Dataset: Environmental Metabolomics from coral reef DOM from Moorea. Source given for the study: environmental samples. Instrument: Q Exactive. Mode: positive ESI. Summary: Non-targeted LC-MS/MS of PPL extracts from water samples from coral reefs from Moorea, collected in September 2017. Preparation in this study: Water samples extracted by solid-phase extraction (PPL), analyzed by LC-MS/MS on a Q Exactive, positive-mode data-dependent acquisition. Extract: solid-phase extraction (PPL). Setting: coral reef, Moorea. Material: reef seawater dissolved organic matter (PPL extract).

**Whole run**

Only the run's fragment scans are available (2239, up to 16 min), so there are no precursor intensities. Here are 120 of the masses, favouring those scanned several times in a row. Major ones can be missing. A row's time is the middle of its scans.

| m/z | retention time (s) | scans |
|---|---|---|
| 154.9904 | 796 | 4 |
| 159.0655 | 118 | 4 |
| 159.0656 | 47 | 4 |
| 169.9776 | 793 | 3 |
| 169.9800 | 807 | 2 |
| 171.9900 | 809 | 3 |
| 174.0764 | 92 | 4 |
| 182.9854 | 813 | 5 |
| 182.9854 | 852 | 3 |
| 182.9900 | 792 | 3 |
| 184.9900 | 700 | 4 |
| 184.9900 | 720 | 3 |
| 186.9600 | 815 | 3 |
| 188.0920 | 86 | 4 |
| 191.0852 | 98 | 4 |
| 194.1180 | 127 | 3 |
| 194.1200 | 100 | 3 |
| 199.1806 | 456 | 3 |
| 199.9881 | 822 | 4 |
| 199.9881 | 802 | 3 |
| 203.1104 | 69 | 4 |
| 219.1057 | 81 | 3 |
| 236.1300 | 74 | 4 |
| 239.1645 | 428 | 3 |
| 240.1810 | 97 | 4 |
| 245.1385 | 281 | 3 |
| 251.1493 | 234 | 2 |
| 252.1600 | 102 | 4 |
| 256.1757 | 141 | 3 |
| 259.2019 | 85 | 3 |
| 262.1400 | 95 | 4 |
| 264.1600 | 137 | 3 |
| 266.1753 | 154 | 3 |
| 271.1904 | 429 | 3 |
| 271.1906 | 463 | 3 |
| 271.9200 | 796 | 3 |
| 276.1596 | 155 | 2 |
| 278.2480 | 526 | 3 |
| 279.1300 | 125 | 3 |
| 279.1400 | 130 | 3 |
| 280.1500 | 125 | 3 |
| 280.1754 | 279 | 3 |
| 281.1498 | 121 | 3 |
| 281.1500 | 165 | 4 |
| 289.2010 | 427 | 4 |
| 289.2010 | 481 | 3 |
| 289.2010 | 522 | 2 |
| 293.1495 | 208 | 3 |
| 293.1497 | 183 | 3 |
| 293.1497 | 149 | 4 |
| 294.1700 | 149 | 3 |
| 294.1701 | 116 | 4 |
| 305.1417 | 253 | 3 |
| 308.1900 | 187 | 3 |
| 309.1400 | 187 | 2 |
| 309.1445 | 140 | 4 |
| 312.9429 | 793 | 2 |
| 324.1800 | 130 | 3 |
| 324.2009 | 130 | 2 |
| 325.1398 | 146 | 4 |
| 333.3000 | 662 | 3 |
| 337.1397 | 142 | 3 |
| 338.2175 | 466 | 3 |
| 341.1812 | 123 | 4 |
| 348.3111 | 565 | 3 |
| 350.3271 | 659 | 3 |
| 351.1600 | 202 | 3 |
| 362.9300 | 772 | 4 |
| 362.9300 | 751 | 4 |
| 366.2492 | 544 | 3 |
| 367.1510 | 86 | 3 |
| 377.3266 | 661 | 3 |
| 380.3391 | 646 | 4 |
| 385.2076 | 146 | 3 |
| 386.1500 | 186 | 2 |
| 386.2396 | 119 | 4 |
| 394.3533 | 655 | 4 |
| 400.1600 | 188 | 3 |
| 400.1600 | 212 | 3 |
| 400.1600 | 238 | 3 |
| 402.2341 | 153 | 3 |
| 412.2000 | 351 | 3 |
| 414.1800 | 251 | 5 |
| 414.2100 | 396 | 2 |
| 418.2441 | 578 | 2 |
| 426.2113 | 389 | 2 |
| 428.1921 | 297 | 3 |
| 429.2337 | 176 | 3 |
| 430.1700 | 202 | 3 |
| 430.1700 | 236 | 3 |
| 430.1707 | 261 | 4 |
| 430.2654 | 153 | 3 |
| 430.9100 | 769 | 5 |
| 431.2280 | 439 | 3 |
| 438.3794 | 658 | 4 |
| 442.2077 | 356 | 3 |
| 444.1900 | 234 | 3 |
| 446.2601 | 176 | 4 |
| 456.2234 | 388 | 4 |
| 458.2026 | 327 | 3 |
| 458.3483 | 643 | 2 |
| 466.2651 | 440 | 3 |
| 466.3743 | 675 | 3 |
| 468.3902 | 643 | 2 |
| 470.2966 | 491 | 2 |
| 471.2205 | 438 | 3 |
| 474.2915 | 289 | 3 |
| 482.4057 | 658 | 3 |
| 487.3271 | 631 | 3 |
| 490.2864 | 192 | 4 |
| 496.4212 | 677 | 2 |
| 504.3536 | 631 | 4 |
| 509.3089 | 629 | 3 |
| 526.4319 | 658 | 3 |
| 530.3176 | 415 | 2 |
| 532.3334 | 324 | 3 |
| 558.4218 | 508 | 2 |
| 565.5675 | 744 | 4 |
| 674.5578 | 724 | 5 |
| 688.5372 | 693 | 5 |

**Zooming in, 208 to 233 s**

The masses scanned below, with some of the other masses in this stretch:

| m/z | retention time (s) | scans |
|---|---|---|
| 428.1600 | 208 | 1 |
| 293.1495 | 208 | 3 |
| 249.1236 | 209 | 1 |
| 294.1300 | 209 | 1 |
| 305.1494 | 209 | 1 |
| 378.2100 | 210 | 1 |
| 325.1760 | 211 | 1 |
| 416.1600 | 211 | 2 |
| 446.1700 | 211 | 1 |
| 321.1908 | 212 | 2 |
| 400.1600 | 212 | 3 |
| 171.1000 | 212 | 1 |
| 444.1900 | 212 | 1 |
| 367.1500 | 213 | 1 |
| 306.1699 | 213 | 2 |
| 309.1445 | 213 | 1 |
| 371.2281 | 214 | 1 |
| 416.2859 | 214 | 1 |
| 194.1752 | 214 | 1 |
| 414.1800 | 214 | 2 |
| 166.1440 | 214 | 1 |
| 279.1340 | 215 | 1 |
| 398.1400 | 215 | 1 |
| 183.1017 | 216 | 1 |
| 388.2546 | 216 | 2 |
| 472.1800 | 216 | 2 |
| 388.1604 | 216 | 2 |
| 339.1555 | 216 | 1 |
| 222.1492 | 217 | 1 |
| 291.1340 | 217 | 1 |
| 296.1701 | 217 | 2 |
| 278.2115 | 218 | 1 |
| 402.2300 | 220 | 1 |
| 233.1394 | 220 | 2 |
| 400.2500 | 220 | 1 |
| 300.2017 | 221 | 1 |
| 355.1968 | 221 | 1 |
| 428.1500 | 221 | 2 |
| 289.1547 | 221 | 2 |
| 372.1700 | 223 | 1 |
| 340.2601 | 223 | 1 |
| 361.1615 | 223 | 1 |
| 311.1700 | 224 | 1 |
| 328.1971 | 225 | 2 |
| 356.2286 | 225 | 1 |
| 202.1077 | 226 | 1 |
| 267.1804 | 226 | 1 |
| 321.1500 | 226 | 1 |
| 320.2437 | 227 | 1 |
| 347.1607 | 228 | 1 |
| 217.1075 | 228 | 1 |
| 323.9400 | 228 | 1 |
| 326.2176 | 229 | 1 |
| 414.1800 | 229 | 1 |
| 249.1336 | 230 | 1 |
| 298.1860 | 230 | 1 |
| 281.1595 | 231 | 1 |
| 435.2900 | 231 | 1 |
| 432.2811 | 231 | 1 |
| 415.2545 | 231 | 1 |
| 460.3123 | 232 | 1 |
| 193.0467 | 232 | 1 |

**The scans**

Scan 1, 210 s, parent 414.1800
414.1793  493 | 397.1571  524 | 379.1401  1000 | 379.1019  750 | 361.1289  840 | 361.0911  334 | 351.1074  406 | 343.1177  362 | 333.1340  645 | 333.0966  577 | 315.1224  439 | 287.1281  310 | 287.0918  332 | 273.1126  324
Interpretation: Reads as metal adduct ion.

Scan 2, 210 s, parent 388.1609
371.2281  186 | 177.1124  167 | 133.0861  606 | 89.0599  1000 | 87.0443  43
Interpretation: Likely formula C17H22O9 ([M+NH4]+, ion C17H26NO9+).
Assigned peaks:
  87.0443 = C4H7O2+
  89.0599 = C4H9O2+
  133.0861 = C6H13O3+
  177.1124 = C8H17O4+

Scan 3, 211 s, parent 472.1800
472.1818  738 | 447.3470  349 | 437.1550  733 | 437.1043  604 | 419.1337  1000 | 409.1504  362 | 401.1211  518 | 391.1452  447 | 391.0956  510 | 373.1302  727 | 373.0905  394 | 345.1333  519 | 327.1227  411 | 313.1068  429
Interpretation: Likely formula C21H26O11 ([M+NH4]+, ion C21H30NO11+).
Assigned peaks:
  313.1068 = C18H17O5+
  327.1227 = C19H19O5+
  345.1333 = C19H21O6+
  409.1504 = C20H25O9+ (loss of CH5NO2)
  419.1337 = C21H23O9+ (loss of 2 H2O + NH3)
  472.1818 = C21H30NO11+ (precursor)

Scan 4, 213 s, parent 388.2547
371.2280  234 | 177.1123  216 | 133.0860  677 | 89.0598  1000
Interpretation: [M+NH4]+ of C16H34O9: Octaethylene glycol, OCCOCCOCCOCCOCCOCCOCCOCCO.
Candidates for C16H34O9 [M+NH4]+, with the chance of each:
  0.91 Octaethylene glycol, OCCOCCOCCOCCOCCOCCOCCOCCO
  0.09 other
Assigned peaks:
  89.0598 = C4H9O2+ from *CCOCCO
  133.0860 = C6H13O3+ from *CCOCCOCCO
  177.1123 = C8H17O4+ from *CCOCCOCCOCCO
  371.2280 = C16H35O9+ (loss of NH3)

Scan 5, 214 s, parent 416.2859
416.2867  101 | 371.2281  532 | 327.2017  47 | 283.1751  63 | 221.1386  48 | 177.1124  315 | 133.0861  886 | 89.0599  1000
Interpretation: Likely formula C18H38O9 ([M+NH4]+, ion C18H42NO9+).
Candidates for C18H38O9 [M+NH4]+, with the chance of each:
  0.41 3,6,9,12,15,18,21,24-octaoxahexacosan-1-ol, CCOCCOCCOCCOCCOCCOCCOCCOCCO
  0.59 other
Assigned peaks:
  89.0599 = C4H9O2+
  133.0861 = C6H13O3+
  177.1124 = C8H17O4+
  221.1386 = C10H21O5+
  283.1751 = C12H27O7+
  327.2017 = C14H31O8+ (loss of C4H11NO)
  371.2281 = C16H35O9+ (loss of C2H7N)
  416.2867 = C18H42NO9+ (precursor)

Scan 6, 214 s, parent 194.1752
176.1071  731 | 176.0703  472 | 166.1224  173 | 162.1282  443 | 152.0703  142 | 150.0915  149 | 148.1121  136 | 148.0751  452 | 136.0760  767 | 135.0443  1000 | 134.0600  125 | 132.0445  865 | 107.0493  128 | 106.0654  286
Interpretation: No formula scored well. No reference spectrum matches.

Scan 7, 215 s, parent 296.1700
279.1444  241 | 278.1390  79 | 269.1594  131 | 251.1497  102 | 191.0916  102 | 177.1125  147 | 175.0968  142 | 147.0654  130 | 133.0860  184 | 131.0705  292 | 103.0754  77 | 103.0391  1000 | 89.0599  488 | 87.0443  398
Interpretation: Tentatively 1,4,7,10,13,16-hexaoxacyclooctadecan-2-one, O=C1COCCOCCOCCOCCOCCO1 (C12H22O7, [M+NH4]+).
Candidates for C12H22O7 [M+NH4]+, with the chance of each:
  0.66 1,4,7,10,13,16-hexaoxacyclooctadecan-2-one, O=C1COCCOCCOCCOCCOCCO1
  0.34 other
Assigned peaks:
  87.0443 = C4H7O2+
  89.0599 = C4H9O2+
  103.0391 = C4H7O3+
  103.0754 = C5H11O2+
  131.0705 = C6H11O3+
  133.0860 = C6H13O3+
  147.0654 = C6H11O4+
  175.0968 = C8H15O4+
  177.1125 = C8H17O4+
  191.0916 = C8H15O5+
  251.1497 = C11H23O6+ (loss of CH3NO)
  269.1594 = C11H25O7+ (loss of HCN)
  279.1444 = C12H23O7+ (loss of NH3)

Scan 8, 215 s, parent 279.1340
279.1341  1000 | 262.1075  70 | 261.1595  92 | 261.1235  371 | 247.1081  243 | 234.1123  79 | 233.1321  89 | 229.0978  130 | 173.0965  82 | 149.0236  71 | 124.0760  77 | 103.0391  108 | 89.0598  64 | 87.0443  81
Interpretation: Ion formula probably C14H19N2O4+. A better scan would help confirm this.
Assigned peaks:
  87.0443 = C4H7O2+
  103.0391 = C4H7O3+
  124.0760 = C7H10NO+
  149.0236 = C8H5O3+
  173.0965 = C12H13O+
  229.0978 = C13H13N2O2+
  234.1123 = C13H16NO3+ (loss of CH3NO)
  247.1081 = C13H15N2O3+ (loss of CH4O)
  261.1235 = C14H17N2O3+ (loss of H2O)
  262.1075 = C14H16NO4+ (loss of NH3)
  279.1341 = C14H19N2O4+ (precursor)

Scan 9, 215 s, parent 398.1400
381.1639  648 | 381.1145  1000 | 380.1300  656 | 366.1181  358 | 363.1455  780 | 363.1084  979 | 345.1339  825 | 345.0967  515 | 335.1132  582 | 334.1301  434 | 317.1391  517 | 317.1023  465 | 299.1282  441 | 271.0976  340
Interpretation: Mass differences fit NH3 to 381.1145, H2O to 380.1300. No formula scored well. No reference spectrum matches.

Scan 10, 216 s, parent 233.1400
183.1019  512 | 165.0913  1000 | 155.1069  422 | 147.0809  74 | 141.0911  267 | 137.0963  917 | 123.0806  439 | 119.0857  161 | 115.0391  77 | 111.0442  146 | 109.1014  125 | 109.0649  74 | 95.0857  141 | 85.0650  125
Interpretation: Fragments with one fitting formula: 165.0913 C10H13O2+, 155.1069 C9H15O2+, 141.0911 C8H13O2+, 115.0391 C5H7O3+, 109.1014 C8H13+, 95.0857 C7H11+, 85.0650 C5H9O+. No formula scored well. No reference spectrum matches.

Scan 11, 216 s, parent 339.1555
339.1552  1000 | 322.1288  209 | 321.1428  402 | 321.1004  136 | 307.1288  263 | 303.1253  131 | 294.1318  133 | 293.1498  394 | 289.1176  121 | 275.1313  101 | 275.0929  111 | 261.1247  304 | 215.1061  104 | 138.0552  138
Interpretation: The ion is C16H23N2O6+.
Assigned peaks:
  138.0552 = C7H8NO2+
  215.1061 = C14H15O2+
  261.1247 = C14H17N2O3+ (loss of C2H6O3)
  293.1498 = C15H21N2O4+ (loss of CH2O2)
  307.1288 = C15H19N2O5+ (loss of CH4O)
  322.1288 = C16H20NO6+ (loss of NH3)
  339.1552 = C16H23N2O6+ (precursor)

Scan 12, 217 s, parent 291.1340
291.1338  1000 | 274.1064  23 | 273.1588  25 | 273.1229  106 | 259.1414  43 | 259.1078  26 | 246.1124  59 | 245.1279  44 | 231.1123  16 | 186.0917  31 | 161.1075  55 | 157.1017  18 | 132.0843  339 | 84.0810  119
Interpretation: Ion formula probably C15H19N2O4+. A better scan would help confirm this.
Assigned peaks:
  84.0810 = C5H10N+
  157.1017 = C12H13+
  161.1075 = C10H13N2+
  186.0917 = C12H12NO+
  231.1123 = C13H15N2O2+ (loss of C2H4O2)
  245.1279 = C14H17N2O2+ (loss of CH2O2)
  246.1124 = C14H16NO3+ (loss of CH3NO)
  259.1078 = C14H15N2O3+ (loss of CH4O)
  273.1229 = C15H17N2O3+ (loss of H2O)
  291.1338 = C15H19N2O4+ (precursor)

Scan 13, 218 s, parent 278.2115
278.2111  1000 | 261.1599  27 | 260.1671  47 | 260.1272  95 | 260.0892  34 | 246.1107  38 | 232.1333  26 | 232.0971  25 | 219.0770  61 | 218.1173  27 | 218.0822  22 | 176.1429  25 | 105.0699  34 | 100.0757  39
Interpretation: Fragments with one fitting formula: 105.0699 C8H9+, 100.0757 C5H10NO+. No formula scored well. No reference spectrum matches.

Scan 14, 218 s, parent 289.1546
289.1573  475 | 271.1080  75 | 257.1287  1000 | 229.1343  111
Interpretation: Tentatively COC(=O)c1ccc(C)cc1C1=NC(C)(C(C)C)C(=O)N1 (C16H20N2O3, [M+H]+).
Candidates for C16H20N2O3 [M+H]+, with the chance of each:
  0.61 COC(=O)c1ccc(C)cc1C1=NC(C)(C(C)C)C(=O)N1
  0.16 Imazamethabenz methyl (meta), COC(=O)c1cc(C)ccc1C1=NC(C)(C(C)C)C(=O)N1
  0.06 Rollipyrrole, C=CC1=C(C)C(=O)NC1(C=C1NC(=O)C(CC)=C1C)OC
  0.04 CCC1=C(C)C(=O)NC1=Cc1[nH]c(C)c(C(=O)OC)c1C
  0.13 other
Assigned peaks:
  229.1343 = C14H17N2O+ (loss of C2H4O2)
  257.1287 = C15H17N2O2+ (loss of CH4O)
  289.1573 = C16H21N2O3+ (precursor)

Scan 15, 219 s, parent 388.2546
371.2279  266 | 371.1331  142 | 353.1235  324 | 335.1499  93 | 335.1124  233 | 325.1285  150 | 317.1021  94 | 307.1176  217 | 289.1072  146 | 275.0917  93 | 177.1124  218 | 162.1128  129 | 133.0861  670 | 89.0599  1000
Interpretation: Tentatively Octaethylene glycol, OCCOCCOCCOCCOCCOCCOCCOCCO (C16H34O9, [M+NH4]+). Likely class: Organooxygen compounds.
Candidates for C16H34O9 [M+NH4]+, with the chance of each:
  0.59 Octaethylene glycol, OCCOCCOCCOCCOCCOCCOCCOCCO
  0.41 other
Assigned peaks:
  89.0599 = C4H9O2+
  133.0861 = C6H13O3+
  162.1128 = C7H16NO3+
  177.1124 = C8H17O4+
  371.2279 = C16H35O9+ (loss of NH3)

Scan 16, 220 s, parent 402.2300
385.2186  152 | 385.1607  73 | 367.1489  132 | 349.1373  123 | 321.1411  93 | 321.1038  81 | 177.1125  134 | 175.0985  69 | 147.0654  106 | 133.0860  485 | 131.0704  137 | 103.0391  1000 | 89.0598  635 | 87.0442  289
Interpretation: Fragments with one fitting formula: 147.0654 C6H11O4+, 133.0860 C6H13O3+, 131.0704 C6H11O3+, 103.0391 C4H7O3+, 89.0598 C4H9O2+, 87.0442 C4H7O2+. No formula scored well. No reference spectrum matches.

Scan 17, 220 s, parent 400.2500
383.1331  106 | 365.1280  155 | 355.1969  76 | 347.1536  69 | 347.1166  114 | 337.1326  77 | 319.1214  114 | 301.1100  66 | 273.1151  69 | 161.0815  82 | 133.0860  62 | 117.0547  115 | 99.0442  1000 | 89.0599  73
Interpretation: Fragments with one fitting formula: 161.0815 C7H13O4+, 133.0860 C6H13O3+, 117.0547 C5H9O3+, 99.0442 C5H7O2+, 89.0599 C4H9O2+. No formula scored well. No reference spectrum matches.

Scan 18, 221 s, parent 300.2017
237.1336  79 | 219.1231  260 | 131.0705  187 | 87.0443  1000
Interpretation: Tentatively Hexaethylene glycol, OCCOCCOCCOCCOCCOCCO (C12H26O7, [M+NH4]+).
Candidates for C12H26O7 [M+NH4]+, with the chance of each:
  0.61 Hexaethylene glycol, OCCOCCOCCOCCOCCOCCO
  0.39 other
Assigned peaks:
  87.0443 = C4H7O2+
  131.0705 = C6H11O3+
  219.1231 = C10H19O5+
  237.1336 = C10H21O6+

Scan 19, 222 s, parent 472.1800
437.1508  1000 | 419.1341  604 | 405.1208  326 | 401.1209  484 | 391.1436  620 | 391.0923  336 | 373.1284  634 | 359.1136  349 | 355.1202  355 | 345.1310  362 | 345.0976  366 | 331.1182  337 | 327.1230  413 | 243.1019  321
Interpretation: Likely formula C21H26O11 ([M+NH4]+, ion C21H30NO11+).
Assigned peaks:
  243.1019 = C15H15O3+
  327.1230 = C19H19O5+
  331.1182 = C18H19O6+
  345.0976 = C18H17O7+
  359.1136 = C19H19O7+
  373.1284 = C20H21O7+
  419.1341 = C21H23O9+ (loss of 2 H2O + NH3)

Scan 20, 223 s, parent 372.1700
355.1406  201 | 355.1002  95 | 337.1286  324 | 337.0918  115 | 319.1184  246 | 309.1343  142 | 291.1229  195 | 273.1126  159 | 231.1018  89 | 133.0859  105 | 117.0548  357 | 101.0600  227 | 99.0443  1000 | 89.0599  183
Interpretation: Reads as metal adduct ion. A better scan would help confirm this.

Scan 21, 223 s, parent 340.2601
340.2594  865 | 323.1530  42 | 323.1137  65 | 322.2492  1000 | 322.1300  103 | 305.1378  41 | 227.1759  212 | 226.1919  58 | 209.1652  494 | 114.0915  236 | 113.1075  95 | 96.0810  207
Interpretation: Tentatively O=C1CCCCCNC(=O)CCCCCNC(=O)CCCCCN1 (C18H33N3O3, [M+H]+). Likely class: Lactams.
Candidates, with the chance of each:
  0.68 O=C1CCCCCNC(=O)CCCCCNC(=O)CCCCCN1 as [M+H]+
  0.03 6-[6-(6-aminohexanoylamino)hexanoylamino]hexanoic acid, NCCCCCC(=O)NCCCCCC(=O)NCCCCCC(=O)O as [M+H-H2O]+
  0.29 other
Assigned peaks:
  96.0810 = C6H10N+
  113.1075 = C6H13N2+
  114.0915 = C6H12NO+
  209.1652 = C12H21N2O+
  226.1919 = C12H24N3O+
  227.1759 = C12H23N2O2+
  322.2492 = C18H32N3O2+ (loss of H2O)
  340.2594 = C18H34N3O3+ (precursor)

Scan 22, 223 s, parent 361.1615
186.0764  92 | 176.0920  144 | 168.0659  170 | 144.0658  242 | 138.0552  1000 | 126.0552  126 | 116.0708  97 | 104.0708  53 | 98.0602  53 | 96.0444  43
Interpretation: Ion formula probably C15H25N2O8+.
Candidates, with the chance of each:
  0.09 COC(=O)C(C)NC(=O)C(C)OC1C(O)C2COC(O2)C1NC(C)=O as [M+H]+ (in silico)
  0.04 COC(=O)C(C)NC(=O)C(C)OC1C(O)C(CO)OC(O)C1NC(C)=O as [M+H-H2O]+ (in silico)
  0.87 other
Assigned peaks:
  96.0444 = C5H6NO+
  98.0602 = C5H8NO+
  104.0708 = C4H10NO2+
  116.0708 = C5H10NO2+
  126.0552 = C6H8NO2+
  138.0552 = C7H8NO2+
  144.0658 = C6H10NO3+
  168.0659 = C8H10NO3+
  176.0920 = C7H14NO4+
  186.0764 = C8H12NO4+

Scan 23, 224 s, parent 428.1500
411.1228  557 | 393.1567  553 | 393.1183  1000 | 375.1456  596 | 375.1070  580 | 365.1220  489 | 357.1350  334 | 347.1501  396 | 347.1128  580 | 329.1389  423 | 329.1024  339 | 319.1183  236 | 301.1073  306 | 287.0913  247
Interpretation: Mass differences fit NH3 to 411.1228. No formula scored well. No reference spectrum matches.

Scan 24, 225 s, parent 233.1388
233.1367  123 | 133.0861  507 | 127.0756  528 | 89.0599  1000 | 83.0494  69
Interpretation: The ion is C11H21O5+.
Assigned peaks:
  83.0494 = C5H7O+
  89.0599 = C4H9O2+
  127.0756 = C7H11O2+
  133.0861 = C6H13O3+
  233.1367 = C11H21O5+ (precursor)

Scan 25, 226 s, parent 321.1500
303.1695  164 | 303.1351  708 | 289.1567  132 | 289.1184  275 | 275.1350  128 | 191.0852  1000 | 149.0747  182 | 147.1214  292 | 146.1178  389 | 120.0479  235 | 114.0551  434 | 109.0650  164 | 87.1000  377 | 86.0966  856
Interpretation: Fragments with one fitting formula: 146.1178 C7H16NO2+, 114.0551 C5H8NO2+, 109.0650 C7H9O+, 86.0966 C5H12N+. No formula scored well. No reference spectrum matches.

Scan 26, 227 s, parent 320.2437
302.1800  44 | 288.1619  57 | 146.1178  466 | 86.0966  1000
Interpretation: Likely formula C16H33NO5 ([M+H]+, ion C16H34NO5+). A better scan would help confirm this.
Assigned peaks:
  86.0966 = C5H12N+
  146.1178 = C7H16NO2+

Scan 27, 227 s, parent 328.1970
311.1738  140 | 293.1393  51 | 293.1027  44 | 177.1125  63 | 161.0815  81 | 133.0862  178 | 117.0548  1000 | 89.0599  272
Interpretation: Tentatively COC(=O)COCCOCCOCCOCCOCCO or a related isomer (C13H26O8, [M+NH4]+).
Candidates for C13H26O8 [M+NH4]+, with the chance of each:
  0.24 COC(=O)COCCOCCOCCOCCOCCO
  0.76 other
Assigned peaks:
  89.0599 = C4H9O2+
  117.0548 = C5H9O3+
  133.0862 = C6H13O3+
  161.0815 = C7H13O4+
  177.1125 = C8H17O4+

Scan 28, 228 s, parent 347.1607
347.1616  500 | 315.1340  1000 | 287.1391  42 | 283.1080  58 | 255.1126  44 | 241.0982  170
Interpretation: Tentatively COc1cc(-c2nc3c(n2O)C(=O)CC(C)(C)C3)cc(OC)c1OC or a related isomer (C18H22N2O5, [M+H]+).
Assigned peaks:
  241.0982 = C14H13N2O2+
  255.1126 = C15H15N2O2+ (loss of C3H8O3)
  283.1080 = C16H15N2O3+
  287.1391 = C16H19N2O3+ (loss of C2H4O2)
  315.1340 = C17H19N2O4+ (loss of CH4O)
  347.1616 = C18H23N2O5+ (precursor)

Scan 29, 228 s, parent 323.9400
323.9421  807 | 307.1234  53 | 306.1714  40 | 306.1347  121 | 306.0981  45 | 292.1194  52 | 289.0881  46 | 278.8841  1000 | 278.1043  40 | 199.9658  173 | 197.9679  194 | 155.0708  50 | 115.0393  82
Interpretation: Fragments with one fitting formula: 115.0393 C5H7O3+. No formula scored well. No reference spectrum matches.

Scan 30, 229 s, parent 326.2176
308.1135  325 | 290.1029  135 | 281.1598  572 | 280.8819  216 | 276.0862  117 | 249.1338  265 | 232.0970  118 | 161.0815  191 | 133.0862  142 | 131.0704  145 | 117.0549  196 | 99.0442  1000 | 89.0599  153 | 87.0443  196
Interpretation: Likely formula C14H28O7 ([M+NH4]+, ion C14H32NO7+).
Assigned peaks:
  87.0443 = C4H7O2+
  89.0599 = C4H9O2+
  99.0442 = C5H7O2+
  117.0549 = C5H9O3+
  131.0704 = C6H11O3+
  133.0862 = C6H13O3+
  161.0815 = C7H13O4+
  249.1338 = C11H21O6+
  281.1598 = C12H25O7+ (loss of C2H7N)

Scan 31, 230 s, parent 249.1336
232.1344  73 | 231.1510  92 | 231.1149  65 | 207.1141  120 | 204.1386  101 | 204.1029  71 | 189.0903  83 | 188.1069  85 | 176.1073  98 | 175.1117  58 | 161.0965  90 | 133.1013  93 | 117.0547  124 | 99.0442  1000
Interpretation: Likely formula C11H20O6 ([M+H]+, ion C11H21O6+). A better scan would help confirm this.
Candidates for C11H20O6 [M+H]+, with the chance of each:
  0.37 2-[2-[2-(2-hydroxyethoxy)ethoxy]ethoxy]ethyl prop-2-enoate, C=CC(=O)OCCOCCOCCOCCO
  0.03 2-[2-(2-hydroxyethoxy)ethoxy]ethyl 4-oxopentanoate, CC(=O)CCC(=O)OCCOCCOCCO
  0.60 other
Assigned peaks:
  99.0442 = C5H7O2+
  117.0547 = C5H9O3+
  133.1013 = C10H13+

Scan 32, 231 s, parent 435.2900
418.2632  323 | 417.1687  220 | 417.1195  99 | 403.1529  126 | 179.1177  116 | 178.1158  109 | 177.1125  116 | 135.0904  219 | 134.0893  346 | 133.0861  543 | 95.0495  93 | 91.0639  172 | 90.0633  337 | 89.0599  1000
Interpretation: Mass differences fit NH3 to 418.2632. Fragments with one fitting formula: 133.0861 C6H13O3+, 95.0495 C6H7O+, 89.0599 C4H9O2+. No formula scored well. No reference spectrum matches.

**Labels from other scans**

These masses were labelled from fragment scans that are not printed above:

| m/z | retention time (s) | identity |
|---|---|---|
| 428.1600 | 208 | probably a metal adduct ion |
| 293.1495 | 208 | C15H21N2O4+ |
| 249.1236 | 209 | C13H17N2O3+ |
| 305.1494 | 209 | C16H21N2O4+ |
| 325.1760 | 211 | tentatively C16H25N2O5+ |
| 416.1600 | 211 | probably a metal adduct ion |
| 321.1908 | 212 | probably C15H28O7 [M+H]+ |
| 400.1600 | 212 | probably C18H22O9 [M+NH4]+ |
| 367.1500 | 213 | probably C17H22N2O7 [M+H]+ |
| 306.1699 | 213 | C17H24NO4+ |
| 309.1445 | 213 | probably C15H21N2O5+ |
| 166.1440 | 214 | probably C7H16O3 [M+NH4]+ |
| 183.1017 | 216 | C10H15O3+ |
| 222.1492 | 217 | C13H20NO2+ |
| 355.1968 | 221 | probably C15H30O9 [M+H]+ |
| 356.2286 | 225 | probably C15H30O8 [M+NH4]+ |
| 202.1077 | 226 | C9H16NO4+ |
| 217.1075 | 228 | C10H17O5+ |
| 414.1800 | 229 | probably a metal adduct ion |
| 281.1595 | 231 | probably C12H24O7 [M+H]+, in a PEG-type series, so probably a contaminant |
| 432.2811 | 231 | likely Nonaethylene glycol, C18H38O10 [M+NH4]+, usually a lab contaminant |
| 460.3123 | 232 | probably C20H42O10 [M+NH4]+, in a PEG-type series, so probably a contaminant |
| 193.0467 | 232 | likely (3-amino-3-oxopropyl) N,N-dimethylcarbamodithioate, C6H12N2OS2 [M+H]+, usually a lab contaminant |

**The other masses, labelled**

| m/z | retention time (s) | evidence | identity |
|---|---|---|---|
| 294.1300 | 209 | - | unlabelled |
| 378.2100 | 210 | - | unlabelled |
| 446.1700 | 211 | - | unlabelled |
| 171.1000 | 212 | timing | probably [M+Na]+ of the molecule that gives 166.1440 (C7H16O3) |
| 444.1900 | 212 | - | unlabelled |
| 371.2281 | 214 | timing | probably [M+H]+ of the molecule that gives 388.2546 (Octaethylene glycol), usually a lab contaminant |
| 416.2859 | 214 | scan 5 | probably C18H38O9 [M+NH4]+, in a PEG-type series, so probably a contaminant |
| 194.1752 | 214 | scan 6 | unlabelled |
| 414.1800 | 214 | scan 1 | probably a metal adduct ion |
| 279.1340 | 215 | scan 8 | tentatively C14H19N2O4+ |
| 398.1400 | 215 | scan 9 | unlabelled |
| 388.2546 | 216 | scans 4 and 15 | Octaethylene glycol, C16H34O9 [M+NH4]+, usually a lab contaminant |
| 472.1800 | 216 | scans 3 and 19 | probably C21H26O11 [M+NH4]+ |
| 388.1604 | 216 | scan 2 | probably C17H22O9 [M+NH4]+ |
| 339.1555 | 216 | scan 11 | C16H23N2O6+ |
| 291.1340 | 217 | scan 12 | tentatively C15H19N2O4+ |
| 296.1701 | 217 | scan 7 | tentatively 1,4,7,10,13,16-hexaoxacyclooctadecan-2-one, C12H22O7 [M+NH4]+, usually a lab contaminant |
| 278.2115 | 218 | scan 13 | unlabelled |
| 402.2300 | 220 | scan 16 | unlabelled |
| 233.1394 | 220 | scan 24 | C11H21O5+ |
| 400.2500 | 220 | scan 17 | unlabelled |
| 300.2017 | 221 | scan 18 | tentatively Hexaethylene glycol, C12H26O7 [M+NH4]+, usually a lab contaminant |
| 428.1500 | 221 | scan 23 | unlabelled |
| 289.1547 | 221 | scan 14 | tentatively COC(=O)c1ccc(C)cc1C1=NC(C)(C(C)C)C(=O)N1, C16H20N2O3 [M+H]+ |
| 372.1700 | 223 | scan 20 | probably a metal adduct ion |
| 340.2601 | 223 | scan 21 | tentatively O=C1CCCCCNC(=O)CCCCCNC(=O)CCCCCN1, C18H33N3O3 [M+H]+, usually a lab contaminant |
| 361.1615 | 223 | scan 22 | tentatively C15H25N2O8+ |
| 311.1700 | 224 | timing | probably [M+H]+ of the molecule that gives 328.1971 (tentatively COC(=O)COCCOCCOCCOCCOCCO or an isomer), usually a lab contaminant |
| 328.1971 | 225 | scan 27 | tentatively COC(=O)COCCOCCOCCOCCOCCO or an isomer, C13H26O8 [M+NH4]+, usually a lab contaminant |
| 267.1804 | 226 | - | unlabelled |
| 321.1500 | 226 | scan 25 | unlabelled |
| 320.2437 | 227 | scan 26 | probably C16H33NO5 [M+H]+ |
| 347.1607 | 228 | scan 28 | tentatively COc1cc(-c2nc3c(n2O)C(=O)CC(C)(C)C3)cc(OC)c1OC or an isomer, C18H22N2O5 [M+H]+ |
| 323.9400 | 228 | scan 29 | unlabelled |
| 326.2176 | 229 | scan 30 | probably C14H28O7 [M+NH4]+ |
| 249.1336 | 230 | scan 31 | probably C11H20O6 [M+H]+ |
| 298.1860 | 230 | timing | probably [M+NH4]+ of the molecule that gives 281.1595 (C12H24O7), in a PEG-type series, so probably a contaminant |
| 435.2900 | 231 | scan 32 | unlabelled |
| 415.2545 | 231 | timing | probably [M+H]+ of the molecule that gives 432.2811 (likely Nonaethylene glycol), usually a lab contaminant |

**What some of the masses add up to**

- At 214 s, 2 masses probably come from one molecule, C7H16O3: 166.1440 [M+NH4]+ and 171.1000 [M+Na]+.
- At 216 s, 2 masses probably come from one molecule, Octaethylene glycol (C16H34O9), usually a lab contaminant: 388.2546 [M+NH4]+ and 371.2281 [M+H]+.
- At 225 s, 2 masses probably come from one molecule, tentatively COC(=O)COCCOCCOCCOCCOCCO or an isomer (C13H26O8), usually a lab contaminant: 328.1971 [M+NH4]+ and 311.1700 [M+H]+.
- At 231 s, 2 masses probably come from one molecule, C12H24O7, in a PEG-type series, so probably a contaminant: 281.1595 [M+H]+ and 298.1860 [M+NH4]+.
- At 231 s, 2 masses probably come from one molecule, likely Nonaethylene glycol (C18H38O10), usually a lab contaminant: 432.2811 [M+NH4]+ and 415.2545 [M+H]+.